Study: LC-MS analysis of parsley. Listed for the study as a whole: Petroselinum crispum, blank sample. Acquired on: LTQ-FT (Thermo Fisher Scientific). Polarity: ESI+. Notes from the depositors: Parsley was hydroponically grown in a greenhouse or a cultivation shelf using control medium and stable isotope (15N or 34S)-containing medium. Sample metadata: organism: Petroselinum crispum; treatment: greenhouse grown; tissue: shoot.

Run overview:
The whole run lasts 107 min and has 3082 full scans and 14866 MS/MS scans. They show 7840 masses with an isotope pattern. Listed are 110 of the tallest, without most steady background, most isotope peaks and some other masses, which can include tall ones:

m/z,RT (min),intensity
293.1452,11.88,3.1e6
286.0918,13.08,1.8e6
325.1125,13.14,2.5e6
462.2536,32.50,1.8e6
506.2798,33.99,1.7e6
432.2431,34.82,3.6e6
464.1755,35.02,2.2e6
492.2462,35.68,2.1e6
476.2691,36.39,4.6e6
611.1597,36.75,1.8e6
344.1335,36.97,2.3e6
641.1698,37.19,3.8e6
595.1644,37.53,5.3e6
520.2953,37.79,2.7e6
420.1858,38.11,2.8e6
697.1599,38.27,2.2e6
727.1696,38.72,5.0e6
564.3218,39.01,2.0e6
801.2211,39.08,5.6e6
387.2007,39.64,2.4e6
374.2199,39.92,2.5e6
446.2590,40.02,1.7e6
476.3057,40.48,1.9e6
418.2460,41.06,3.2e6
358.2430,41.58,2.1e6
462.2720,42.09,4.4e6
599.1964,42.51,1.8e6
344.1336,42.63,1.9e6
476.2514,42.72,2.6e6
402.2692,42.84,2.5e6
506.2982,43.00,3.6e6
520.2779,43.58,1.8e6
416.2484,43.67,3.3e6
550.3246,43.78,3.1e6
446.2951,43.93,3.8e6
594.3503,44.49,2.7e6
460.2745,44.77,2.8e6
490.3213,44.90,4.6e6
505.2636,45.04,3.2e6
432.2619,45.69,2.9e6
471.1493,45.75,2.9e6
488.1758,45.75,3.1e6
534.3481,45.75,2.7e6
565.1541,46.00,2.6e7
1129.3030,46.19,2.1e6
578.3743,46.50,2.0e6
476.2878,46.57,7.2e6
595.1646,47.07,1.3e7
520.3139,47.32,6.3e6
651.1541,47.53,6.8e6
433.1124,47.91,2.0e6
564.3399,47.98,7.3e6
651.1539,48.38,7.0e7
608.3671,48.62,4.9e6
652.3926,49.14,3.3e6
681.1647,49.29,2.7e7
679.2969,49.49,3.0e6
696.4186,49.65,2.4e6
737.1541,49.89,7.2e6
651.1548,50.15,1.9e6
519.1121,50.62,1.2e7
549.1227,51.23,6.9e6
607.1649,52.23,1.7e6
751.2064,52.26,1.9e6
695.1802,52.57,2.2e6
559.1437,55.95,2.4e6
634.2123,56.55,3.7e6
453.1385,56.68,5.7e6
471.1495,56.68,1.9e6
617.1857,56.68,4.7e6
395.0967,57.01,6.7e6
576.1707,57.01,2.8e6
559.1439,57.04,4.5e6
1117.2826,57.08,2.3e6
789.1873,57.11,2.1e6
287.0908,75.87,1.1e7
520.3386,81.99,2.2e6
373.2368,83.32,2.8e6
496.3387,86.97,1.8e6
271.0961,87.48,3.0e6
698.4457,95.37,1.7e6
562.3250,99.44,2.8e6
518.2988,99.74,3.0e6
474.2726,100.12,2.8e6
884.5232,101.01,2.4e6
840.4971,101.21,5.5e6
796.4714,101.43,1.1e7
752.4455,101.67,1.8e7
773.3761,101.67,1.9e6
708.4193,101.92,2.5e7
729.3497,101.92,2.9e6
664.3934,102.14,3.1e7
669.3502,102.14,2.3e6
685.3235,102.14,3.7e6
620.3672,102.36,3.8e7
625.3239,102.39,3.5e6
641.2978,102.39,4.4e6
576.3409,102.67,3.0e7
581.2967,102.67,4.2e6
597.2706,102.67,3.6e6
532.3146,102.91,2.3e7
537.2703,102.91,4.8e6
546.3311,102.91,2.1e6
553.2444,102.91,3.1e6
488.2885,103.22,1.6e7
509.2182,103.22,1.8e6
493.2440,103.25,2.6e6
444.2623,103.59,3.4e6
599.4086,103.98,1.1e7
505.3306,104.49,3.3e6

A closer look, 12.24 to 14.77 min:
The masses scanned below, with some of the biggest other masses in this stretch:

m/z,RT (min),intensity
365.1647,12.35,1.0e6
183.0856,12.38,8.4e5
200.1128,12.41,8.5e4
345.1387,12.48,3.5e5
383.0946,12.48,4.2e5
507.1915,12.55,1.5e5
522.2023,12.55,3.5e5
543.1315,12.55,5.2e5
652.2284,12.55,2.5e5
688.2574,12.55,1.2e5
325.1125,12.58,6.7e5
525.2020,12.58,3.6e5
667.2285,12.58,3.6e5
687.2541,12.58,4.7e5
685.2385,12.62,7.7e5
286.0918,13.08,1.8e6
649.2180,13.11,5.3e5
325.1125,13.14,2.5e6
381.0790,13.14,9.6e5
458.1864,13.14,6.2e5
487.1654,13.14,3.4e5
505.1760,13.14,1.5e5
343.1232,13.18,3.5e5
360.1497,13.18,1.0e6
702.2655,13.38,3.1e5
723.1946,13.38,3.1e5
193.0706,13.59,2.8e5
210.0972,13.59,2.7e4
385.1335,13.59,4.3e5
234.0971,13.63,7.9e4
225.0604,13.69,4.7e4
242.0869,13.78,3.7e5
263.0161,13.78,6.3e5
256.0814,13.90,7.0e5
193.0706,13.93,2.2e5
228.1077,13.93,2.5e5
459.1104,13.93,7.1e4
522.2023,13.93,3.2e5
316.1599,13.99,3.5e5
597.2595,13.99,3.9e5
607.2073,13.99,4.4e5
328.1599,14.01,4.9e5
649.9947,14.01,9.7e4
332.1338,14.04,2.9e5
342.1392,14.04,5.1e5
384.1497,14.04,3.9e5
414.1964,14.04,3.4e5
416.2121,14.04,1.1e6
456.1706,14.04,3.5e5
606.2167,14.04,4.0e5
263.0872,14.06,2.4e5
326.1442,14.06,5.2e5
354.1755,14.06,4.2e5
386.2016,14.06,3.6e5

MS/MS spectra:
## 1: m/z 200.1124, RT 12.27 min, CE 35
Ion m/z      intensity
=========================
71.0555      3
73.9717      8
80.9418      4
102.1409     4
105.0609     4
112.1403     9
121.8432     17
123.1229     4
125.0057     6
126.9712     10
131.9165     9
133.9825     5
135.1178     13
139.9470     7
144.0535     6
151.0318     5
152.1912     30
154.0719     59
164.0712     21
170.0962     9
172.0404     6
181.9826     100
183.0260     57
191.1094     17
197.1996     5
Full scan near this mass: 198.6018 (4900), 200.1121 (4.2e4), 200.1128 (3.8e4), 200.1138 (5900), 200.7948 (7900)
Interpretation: Best ion formula, uncertain: C6H18NO6+. This ion alone may not settle the call. Much of the strong signal is not assigned to this ion. The spectrum may be mixed.

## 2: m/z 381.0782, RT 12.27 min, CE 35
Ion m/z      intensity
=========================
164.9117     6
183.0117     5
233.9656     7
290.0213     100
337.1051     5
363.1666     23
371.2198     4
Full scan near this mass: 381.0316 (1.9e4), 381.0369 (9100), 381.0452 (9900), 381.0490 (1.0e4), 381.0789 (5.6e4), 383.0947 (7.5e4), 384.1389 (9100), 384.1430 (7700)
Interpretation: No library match. Candidate ion formulas, none certain: C13H21N2O7S2+, score 0.14.

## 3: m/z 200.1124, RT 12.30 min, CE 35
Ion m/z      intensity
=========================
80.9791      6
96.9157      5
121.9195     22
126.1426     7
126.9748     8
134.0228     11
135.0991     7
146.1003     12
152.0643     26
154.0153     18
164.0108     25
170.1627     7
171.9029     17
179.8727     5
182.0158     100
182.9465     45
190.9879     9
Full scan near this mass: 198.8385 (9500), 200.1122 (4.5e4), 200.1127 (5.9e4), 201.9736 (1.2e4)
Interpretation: Best ion formula, uncertain: C6H18NO6+. This ion alone may not settle the call. Much of the strong signal is not assigned to this ion.

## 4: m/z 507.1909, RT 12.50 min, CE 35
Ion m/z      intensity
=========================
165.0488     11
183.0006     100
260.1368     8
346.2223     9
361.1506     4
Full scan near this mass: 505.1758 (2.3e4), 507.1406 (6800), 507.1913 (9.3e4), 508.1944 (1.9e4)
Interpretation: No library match. Candidate ion formulas, none certain: C26H30F3N2O3S+, score 0.51. Top candidate: [M+H]+ of C26H29F3N2O3S.

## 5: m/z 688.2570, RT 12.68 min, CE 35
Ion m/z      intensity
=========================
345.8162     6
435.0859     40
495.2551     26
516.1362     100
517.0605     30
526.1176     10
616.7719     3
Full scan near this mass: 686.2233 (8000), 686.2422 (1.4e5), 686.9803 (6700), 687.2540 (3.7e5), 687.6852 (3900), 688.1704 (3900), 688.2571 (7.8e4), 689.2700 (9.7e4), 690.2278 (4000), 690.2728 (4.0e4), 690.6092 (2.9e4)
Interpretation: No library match. Candidate ion formulas, none certain: C40H39N3O6P+, score 0.13.

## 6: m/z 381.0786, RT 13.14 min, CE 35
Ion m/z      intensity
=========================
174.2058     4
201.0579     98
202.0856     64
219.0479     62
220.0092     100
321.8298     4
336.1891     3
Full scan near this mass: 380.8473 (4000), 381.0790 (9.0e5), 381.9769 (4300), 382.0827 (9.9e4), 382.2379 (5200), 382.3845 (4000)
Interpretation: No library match. Candidate ion formulas, none certain: C13H21N2O7S2+, score 0.16.

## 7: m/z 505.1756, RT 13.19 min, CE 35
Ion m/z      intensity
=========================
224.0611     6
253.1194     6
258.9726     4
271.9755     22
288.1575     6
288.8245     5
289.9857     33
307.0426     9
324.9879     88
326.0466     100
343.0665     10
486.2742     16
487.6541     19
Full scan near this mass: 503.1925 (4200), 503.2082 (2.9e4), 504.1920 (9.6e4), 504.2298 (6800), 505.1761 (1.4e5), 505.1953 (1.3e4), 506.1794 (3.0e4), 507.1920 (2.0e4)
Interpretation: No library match. Candidate ion formulas, none certain: C26H28F3N2O3S+, score 0.58. Assuming C26H28F3N2O3S+: fragment formulas: 326.0466 C15H11F3NO2S+, 324.9879 C13H4F3N2O3S+, 307.0426 C18H11O3S+, 288.1575 C15H21F3NO+, 253.1194 C15H16F3+.

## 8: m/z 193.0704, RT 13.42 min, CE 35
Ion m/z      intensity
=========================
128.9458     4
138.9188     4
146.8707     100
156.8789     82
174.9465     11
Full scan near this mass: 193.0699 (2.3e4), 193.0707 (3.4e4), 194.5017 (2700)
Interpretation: Best ion formula, uncertain: C7H13O6+. This scan alone may not settle the call. Much of the strong signal is not assigned to this ion.

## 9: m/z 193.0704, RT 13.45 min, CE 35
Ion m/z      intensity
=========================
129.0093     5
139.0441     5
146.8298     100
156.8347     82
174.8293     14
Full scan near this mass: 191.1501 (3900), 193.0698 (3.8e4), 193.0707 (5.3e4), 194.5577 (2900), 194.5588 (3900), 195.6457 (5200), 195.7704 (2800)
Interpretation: Best ion formula, uncertain: C7H13O6+. Much of the strong signal is not assigned to this ion.

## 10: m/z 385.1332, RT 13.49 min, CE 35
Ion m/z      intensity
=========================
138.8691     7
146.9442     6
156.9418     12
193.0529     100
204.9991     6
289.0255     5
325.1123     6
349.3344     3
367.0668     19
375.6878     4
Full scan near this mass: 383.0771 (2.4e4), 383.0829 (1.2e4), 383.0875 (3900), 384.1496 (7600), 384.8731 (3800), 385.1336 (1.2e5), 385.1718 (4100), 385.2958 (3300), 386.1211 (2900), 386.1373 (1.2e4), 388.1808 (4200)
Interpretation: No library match. No formula scored well.

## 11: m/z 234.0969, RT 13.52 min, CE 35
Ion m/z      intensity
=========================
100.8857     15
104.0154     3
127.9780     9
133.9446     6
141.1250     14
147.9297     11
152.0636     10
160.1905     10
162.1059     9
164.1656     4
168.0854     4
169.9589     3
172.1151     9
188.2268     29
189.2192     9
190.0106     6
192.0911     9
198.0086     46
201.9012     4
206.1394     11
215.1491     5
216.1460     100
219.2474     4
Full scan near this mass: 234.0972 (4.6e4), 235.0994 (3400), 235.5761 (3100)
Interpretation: Best ion formula, uncertain: C9H16NO6+. This ion alone may not settle the call. Much of the strong signal is not assigned to this ion.

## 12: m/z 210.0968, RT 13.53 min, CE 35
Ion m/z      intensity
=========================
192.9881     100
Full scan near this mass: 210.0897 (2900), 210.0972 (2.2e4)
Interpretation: Best ion formula, uncertain: C7H16NO6+. This ion alone may not settle the call. Much of the strong signal is not assigned to this ion.

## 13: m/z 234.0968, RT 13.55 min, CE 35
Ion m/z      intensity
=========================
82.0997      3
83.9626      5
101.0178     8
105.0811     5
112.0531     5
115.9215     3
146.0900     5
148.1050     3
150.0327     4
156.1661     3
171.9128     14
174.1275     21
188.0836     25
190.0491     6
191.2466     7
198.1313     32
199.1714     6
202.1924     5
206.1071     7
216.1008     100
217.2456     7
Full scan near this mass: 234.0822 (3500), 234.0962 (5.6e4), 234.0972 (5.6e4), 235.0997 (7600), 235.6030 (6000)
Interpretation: Best ion formula, uncertain: C9H16NO6+. This ion alone may not settle the call. Much of the strong signal is not assigned to this ion. The spectrum may be mixed.

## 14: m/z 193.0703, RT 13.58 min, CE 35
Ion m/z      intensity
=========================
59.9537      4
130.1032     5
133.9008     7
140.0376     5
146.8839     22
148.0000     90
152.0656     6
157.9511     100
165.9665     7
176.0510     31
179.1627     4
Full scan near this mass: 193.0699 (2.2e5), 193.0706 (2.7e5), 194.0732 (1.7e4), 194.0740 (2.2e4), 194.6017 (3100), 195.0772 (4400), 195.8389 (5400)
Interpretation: Best ion formula, uncertain: C7H13O6+. This scan alone may not settle the call. Much of the strong signal is not assigned to this ion.

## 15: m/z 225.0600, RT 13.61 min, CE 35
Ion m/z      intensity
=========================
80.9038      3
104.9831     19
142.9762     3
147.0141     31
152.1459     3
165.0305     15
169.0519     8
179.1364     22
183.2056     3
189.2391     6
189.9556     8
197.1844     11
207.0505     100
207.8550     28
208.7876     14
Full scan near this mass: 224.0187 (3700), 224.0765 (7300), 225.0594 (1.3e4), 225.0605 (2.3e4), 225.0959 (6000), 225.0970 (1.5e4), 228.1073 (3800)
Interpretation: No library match. No formula scored well. Precursor loses H2O to 207.0505, C6H6 to 147.0141. The spectrum may be mixed.

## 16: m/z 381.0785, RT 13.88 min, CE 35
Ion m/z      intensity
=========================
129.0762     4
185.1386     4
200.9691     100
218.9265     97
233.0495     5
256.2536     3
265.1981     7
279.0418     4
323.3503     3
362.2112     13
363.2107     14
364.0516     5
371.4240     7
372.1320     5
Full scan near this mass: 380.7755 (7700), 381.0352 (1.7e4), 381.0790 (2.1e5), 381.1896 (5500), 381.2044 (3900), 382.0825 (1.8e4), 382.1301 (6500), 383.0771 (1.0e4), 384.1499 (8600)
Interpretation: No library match. Candidate ion formulas, none certain: C13H23N2O5P2S+, score 0.33.

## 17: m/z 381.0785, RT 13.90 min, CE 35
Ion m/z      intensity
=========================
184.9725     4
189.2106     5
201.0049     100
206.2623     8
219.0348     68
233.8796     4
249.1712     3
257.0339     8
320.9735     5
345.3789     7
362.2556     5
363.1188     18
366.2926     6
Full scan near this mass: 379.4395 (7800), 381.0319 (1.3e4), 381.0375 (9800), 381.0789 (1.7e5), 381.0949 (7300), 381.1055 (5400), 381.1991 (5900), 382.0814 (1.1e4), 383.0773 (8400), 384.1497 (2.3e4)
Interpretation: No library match. Candidate ion formulas, none certain: C12H17N2O12+, score 0.09.

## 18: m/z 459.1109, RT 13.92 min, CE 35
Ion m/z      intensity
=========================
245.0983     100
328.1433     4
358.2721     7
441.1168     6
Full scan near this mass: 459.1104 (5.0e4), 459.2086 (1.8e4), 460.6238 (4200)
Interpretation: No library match. Candidate ion formulas, none certain: C22H18F3N4O2S+, score 0.20.

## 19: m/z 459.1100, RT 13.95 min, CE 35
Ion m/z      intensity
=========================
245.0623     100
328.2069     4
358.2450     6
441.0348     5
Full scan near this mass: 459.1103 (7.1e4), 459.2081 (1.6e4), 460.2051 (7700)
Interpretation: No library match. No formula scored well.

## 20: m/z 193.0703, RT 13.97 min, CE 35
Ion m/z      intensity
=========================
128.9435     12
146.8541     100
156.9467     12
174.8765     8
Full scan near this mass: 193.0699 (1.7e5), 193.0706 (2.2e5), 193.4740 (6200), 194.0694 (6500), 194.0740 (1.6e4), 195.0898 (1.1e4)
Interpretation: Best ion formula, uncertain: C7H13O6+. This scan alone may not settle the call. Much of the strong signal is not assigned to this ion. The spectrum may be mixed.

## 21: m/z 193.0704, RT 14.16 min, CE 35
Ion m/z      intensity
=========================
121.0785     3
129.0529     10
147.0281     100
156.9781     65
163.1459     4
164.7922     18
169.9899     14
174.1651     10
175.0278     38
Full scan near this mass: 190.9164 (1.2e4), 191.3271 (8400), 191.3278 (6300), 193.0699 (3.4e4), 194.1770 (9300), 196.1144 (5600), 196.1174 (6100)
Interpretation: Ion formula C7H13O6+; adduct and structure open. Much of the strong signal is not assigned to this ion.

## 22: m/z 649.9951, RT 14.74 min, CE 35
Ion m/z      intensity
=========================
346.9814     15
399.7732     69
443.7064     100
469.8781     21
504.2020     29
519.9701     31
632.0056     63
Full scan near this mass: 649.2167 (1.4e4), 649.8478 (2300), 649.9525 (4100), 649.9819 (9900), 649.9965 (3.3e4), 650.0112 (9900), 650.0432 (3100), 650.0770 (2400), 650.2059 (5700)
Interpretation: Likely inorganic or metal-containing ion. The spectrum may be mixed.

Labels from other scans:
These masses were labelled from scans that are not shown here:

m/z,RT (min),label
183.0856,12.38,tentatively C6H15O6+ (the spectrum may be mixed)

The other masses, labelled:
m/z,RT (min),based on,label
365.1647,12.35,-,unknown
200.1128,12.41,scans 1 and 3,tentatively C6H18NO6+ (the spectrum may be mixed)
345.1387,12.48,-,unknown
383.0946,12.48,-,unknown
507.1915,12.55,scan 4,unknown
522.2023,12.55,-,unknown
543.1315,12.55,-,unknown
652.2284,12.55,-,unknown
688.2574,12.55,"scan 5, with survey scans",probably an isotope peak of 687.2541
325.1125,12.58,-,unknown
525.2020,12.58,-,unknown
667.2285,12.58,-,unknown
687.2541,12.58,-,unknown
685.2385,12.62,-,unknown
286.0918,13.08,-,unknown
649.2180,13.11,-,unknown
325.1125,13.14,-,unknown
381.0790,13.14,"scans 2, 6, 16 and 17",unknown
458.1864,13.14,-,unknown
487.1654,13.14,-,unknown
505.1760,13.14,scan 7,unknown
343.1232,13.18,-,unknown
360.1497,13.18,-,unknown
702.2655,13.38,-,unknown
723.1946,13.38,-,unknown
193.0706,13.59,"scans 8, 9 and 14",tentatively C7H13O6+ (the spectrum may be mixed)
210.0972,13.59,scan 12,tentatively C7H16NO6+ (the spectrum may be mixed)
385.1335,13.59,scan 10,unknown
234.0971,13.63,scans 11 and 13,tentatively C9H16NO6+ (the spectrum may be mixed)
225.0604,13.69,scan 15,unknown
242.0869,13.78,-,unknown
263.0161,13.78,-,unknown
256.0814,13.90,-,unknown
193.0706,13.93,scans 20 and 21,tentatively C7H13O6+ (the spectrum may be mixed)
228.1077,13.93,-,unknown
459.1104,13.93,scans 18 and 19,unknown
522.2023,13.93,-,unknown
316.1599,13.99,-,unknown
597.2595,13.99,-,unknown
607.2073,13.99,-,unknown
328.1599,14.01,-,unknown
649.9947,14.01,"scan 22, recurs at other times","probably an inorganic or metal-containing ion (perhaps background, or a peak's tail)"
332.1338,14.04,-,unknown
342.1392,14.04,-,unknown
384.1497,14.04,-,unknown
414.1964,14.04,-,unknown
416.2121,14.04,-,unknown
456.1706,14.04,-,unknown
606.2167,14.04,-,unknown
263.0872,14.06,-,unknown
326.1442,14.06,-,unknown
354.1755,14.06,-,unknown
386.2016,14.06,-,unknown